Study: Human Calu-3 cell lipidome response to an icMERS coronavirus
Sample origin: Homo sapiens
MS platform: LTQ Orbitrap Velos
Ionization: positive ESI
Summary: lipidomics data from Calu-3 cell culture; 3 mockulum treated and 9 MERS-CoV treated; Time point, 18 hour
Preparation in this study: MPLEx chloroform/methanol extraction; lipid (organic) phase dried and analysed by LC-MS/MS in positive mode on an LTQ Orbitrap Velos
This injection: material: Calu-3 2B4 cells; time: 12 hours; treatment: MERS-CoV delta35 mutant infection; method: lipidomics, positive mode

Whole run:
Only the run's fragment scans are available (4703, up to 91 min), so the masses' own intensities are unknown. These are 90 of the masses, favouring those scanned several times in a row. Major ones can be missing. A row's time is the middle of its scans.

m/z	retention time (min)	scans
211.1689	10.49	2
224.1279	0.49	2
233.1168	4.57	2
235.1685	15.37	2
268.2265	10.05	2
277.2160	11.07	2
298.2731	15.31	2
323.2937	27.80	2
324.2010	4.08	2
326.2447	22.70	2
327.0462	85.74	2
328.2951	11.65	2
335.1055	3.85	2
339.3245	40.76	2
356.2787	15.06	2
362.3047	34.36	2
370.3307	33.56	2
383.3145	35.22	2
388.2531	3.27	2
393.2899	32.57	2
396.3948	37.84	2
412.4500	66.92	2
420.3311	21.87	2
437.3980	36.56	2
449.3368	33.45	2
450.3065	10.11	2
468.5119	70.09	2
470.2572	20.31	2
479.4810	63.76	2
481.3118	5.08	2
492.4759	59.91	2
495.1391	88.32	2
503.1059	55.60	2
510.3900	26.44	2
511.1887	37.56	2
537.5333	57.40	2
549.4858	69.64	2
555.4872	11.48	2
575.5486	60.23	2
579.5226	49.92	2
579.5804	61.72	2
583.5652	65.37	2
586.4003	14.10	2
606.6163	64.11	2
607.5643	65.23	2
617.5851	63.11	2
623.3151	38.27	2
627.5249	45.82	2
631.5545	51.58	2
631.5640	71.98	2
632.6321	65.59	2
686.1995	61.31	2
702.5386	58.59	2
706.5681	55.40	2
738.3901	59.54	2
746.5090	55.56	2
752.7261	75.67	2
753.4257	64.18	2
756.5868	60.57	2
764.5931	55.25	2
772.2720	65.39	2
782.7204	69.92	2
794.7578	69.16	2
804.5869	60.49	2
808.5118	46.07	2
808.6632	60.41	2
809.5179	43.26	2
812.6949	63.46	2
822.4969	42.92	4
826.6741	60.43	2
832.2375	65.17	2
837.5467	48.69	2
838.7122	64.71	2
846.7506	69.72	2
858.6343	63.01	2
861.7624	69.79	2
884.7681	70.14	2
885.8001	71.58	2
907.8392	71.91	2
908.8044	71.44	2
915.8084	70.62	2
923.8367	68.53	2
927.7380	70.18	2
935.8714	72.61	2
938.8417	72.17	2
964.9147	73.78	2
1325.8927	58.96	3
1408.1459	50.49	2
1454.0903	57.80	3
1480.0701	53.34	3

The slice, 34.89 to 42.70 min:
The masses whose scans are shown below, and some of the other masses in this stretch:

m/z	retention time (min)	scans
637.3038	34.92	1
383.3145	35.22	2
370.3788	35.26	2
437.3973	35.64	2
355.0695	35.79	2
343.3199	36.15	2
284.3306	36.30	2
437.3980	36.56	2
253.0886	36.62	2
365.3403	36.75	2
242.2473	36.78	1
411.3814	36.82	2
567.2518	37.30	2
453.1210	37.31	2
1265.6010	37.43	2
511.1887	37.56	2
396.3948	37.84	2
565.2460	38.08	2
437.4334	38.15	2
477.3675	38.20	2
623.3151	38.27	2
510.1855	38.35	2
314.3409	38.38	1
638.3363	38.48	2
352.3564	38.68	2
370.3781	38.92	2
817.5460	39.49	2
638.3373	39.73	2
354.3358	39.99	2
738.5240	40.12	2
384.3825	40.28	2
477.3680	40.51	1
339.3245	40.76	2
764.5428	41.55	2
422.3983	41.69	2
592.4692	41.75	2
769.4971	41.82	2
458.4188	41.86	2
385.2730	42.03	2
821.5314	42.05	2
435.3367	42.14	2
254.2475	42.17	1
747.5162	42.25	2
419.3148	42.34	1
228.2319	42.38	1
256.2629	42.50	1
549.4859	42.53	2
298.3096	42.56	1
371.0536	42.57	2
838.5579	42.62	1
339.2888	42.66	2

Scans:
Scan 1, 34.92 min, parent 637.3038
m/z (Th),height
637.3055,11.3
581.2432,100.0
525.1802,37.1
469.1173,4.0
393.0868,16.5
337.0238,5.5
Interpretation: Mass differences fit C4H8 to 581.2432. Formula candidates: C29H49O15+, score 0.83; C27H50NaO15+, score 0.10. Top candidate: [M+H]+ of C29H48O15. Under C29H49O15+: fragments: 581.2432 C25H41O15+, 525.1802 C21H33O15+, 393.0868 C11H21O15+.

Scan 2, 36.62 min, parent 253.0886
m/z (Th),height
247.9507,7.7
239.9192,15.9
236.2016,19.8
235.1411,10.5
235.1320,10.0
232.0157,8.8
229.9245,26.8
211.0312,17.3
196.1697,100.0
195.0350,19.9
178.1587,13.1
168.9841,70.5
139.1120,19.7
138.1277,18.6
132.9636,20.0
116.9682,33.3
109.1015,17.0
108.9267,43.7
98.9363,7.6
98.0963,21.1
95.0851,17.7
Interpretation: Low-mass fragments fit 139.1120 C9H15O+, 109.1015 C8H13+, 95.0851 C7H11+.

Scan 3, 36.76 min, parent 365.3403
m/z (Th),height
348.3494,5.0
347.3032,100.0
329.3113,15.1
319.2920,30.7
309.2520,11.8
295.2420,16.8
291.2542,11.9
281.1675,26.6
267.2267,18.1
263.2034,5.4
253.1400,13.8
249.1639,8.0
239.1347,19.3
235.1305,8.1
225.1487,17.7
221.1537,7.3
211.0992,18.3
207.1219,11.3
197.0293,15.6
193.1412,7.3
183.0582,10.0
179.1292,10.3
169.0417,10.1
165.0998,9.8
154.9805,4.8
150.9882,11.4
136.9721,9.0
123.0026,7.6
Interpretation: The ion is C24H45O2+. This scan alone may not settle the call. Much of the strong signal is not assigned to this ion.

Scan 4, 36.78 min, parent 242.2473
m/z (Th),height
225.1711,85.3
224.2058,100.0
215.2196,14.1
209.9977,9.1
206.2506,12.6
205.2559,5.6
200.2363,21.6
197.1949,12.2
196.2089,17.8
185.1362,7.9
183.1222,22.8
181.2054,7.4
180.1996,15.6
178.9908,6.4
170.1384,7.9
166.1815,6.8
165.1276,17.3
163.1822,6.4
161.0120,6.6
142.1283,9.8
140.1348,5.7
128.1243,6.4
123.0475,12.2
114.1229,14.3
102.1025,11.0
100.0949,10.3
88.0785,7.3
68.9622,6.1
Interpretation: Ion formula probably C15H32NO+. Much of the strong signal is not assigned to this ion.

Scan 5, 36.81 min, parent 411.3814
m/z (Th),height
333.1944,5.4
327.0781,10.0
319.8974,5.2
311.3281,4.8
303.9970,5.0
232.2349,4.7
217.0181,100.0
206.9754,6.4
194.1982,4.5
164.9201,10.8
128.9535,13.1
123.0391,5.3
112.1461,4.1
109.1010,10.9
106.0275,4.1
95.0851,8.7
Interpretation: Low-mass fragments fit 109.1010 C8H13+, 95.0851 C7H11+.

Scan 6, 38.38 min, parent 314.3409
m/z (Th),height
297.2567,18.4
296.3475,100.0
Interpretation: Ion formula probably C20H44NO+. This scan alone may not settle the call.

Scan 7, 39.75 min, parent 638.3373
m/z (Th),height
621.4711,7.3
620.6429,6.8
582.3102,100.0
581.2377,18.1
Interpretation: Formula candidates: C29H52NO14+, score 0.14.

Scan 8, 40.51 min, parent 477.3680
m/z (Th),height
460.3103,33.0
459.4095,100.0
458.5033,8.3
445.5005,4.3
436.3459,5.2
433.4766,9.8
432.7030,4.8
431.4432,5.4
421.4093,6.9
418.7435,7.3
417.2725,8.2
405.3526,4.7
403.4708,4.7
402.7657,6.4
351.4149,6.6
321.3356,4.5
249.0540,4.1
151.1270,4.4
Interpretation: Ion formula probably C28H49N2O4+. This scan alone may not settle the call.

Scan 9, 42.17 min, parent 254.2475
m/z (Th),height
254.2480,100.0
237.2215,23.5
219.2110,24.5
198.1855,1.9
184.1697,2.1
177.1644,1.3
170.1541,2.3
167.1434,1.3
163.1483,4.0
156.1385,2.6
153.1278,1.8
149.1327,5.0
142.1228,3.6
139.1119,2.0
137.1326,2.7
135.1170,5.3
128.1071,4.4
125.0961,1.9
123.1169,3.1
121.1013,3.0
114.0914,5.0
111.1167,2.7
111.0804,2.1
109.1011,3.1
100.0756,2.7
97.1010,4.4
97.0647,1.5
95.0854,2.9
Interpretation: Mass differences fit NH3 to 237.2215, H2O + NH3 to 219.2110. Assigned product ions: 237.2215 C16H29O+, 219.2110 C16H27+, 135.1170 C10H15+, 128.1071 C7H14NO+, 114.0914 C6H12NO+, 97.1010 C7H13+. A weak lead: FA 16:1 amide, C16H31NO, [M+H]+.

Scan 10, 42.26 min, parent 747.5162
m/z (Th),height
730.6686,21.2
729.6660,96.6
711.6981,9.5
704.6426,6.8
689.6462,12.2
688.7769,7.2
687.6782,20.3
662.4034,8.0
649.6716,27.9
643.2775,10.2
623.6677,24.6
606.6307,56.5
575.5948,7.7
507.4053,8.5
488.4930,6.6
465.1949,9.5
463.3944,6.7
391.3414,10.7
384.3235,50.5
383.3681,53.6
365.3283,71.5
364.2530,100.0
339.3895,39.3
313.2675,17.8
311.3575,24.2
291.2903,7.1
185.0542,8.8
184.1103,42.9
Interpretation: Ion formula probably C40H76O10P+. This ion alone may not settle the call.

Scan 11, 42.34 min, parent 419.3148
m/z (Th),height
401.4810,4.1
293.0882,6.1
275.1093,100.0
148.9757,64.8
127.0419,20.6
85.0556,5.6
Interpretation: Ion formula probably C26H43O4+. This scan alone may not settle the call. Much of the strong signal is not assigned to this ion.

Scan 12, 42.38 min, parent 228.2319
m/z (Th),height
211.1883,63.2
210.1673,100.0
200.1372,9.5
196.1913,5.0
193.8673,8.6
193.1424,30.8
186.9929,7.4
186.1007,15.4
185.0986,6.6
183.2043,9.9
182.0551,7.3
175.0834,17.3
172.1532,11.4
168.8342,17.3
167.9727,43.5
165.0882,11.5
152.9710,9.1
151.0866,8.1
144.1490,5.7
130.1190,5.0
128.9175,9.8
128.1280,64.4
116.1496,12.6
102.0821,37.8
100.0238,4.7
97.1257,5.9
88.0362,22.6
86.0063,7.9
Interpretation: Ion formula probably C14H30NO+. This scan alone may not settle the call. Much of the strong signal is not assigned to this ion.

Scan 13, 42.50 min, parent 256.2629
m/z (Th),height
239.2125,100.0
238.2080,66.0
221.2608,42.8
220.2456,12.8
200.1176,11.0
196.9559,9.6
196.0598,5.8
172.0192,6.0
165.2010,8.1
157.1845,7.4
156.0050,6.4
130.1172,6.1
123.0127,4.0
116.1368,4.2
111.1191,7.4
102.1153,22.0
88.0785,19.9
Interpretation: Ion formula probably C16H34NO+. Much of the strong signal is not assigned to this ion.

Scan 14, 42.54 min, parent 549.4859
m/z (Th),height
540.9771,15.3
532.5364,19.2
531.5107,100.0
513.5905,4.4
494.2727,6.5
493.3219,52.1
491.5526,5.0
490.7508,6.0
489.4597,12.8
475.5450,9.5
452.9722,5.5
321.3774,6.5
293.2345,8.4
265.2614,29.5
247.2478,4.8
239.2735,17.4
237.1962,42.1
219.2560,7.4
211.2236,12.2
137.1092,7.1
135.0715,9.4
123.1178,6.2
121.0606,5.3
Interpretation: The ion is C35H65O4+. This scan alone may not settle the call.

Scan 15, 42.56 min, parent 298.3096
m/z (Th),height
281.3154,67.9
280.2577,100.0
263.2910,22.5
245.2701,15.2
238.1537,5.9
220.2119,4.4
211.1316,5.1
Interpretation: Ion formula probably C19H40NO+. Much of the strong signal is not assigned to this ion.

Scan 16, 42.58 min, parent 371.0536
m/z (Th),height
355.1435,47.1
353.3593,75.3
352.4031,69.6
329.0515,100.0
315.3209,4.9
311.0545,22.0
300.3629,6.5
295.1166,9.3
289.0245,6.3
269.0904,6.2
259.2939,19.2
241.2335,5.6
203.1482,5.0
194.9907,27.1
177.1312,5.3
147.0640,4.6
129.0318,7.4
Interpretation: Reads as metal adduct ion. This scan alone may not settle the call.

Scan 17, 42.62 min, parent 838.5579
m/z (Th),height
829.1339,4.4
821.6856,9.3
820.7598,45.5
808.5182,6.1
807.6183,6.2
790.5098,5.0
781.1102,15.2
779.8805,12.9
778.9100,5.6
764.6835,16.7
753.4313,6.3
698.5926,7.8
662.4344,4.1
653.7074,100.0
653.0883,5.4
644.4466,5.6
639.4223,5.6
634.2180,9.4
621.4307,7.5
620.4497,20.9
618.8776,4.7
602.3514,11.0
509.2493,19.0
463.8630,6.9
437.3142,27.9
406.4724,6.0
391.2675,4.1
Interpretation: Ion formula probably C46H81NO10P+. This scan alone may not settle the call. Much of the strong signal is not assigned to this ion.

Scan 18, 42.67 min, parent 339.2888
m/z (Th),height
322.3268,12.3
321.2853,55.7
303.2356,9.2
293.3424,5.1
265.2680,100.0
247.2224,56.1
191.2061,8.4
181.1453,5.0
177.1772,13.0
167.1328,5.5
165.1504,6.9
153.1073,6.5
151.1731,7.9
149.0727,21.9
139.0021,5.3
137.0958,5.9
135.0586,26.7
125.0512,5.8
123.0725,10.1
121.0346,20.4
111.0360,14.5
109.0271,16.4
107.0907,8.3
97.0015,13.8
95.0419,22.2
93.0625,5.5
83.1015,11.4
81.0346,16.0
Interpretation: The ion is C21H39O3+. This scan alone may not settle the call. Much of the strong signal is not assigned to this ion.

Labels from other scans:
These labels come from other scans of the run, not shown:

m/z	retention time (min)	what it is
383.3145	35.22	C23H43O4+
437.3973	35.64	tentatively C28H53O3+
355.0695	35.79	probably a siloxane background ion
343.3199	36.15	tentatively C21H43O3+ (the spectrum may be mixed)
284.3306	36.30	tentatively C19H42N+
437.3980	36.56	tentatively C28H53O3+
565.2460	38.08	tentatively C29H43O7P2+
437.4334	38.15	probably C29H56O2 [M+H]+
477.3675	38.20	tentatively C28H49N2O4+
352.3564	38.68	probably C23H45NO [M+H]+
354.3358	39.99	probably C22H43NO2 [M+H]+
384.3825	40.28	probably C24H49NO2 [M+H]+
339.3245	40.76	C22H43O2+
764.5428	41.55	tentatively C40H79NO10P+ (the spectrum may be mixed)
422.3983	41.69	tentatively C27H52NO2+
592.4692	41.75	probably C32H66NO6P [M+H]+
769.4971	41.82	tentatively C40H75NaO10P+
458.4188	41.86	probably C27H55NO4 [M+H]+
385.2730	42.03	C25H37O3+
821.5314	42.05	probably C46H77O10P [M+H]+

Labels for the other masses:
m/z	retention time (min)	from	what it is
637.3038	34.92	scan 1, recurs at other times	not assigned (perhaps background, or a peak's tail)
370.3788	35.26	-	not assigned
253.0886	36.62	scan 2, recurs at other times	not assigned (perhaps background, or a peak's tail)
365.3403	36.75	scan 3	probably C24H45O2+ (the spectrum may be mixed)
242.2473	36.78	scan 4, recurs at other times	tentatively C15H32NO+ (the spectrum may be mixed) (perhaps background, or a peak's tail)
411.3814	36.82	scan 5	not assigned
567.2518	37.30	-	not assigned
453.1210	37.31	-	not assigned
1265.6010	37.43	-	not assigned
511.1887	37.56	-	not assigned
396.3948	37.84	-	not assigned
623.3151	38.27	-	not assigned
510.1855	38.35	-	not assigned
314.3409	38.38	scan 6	tentatively C20H44NO+
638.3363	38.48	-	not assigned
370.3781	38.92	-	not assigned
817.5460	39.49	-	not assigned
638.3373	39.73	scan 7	not assigned
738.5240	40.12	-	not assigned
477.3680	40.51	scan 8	tentatively C28H49N2O4+
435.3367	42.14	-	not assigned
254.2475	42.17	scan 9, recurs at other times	tentatively FA 16:1 amide, C16H31NO [M+H]+ (perhaps background, or a peak's tail)
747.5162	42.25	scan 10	tentatively C40H76O10P+
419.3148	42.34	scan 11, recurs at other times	tentatively C26H43O4+ (the spectrum may be mixed) (perhaps background, or a peak's tail)
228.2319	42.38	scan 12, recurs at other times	tentatively C14H30NO+ (the spectrum may be mixed) (perhaps background, or a peak's tail)
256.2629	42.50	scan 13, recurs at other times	tentatively C16H34NO+ (the spectrum may be mixed) (perhaps background, or a peak's tail)
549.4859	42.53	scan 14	probably C35H65O4+
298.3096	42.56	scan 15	tentatively C19H40NO+ (the spectrum may be mixed)
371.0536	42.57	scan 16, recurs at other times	probably a metal adduct ion (perhaps background, or a peak's tail)
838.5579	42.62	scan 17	tentatively C46H81NO10P+ (the spectrum may be mixed)
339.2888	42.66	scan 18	probably C21H39O3+ (the spectrum may be mixed)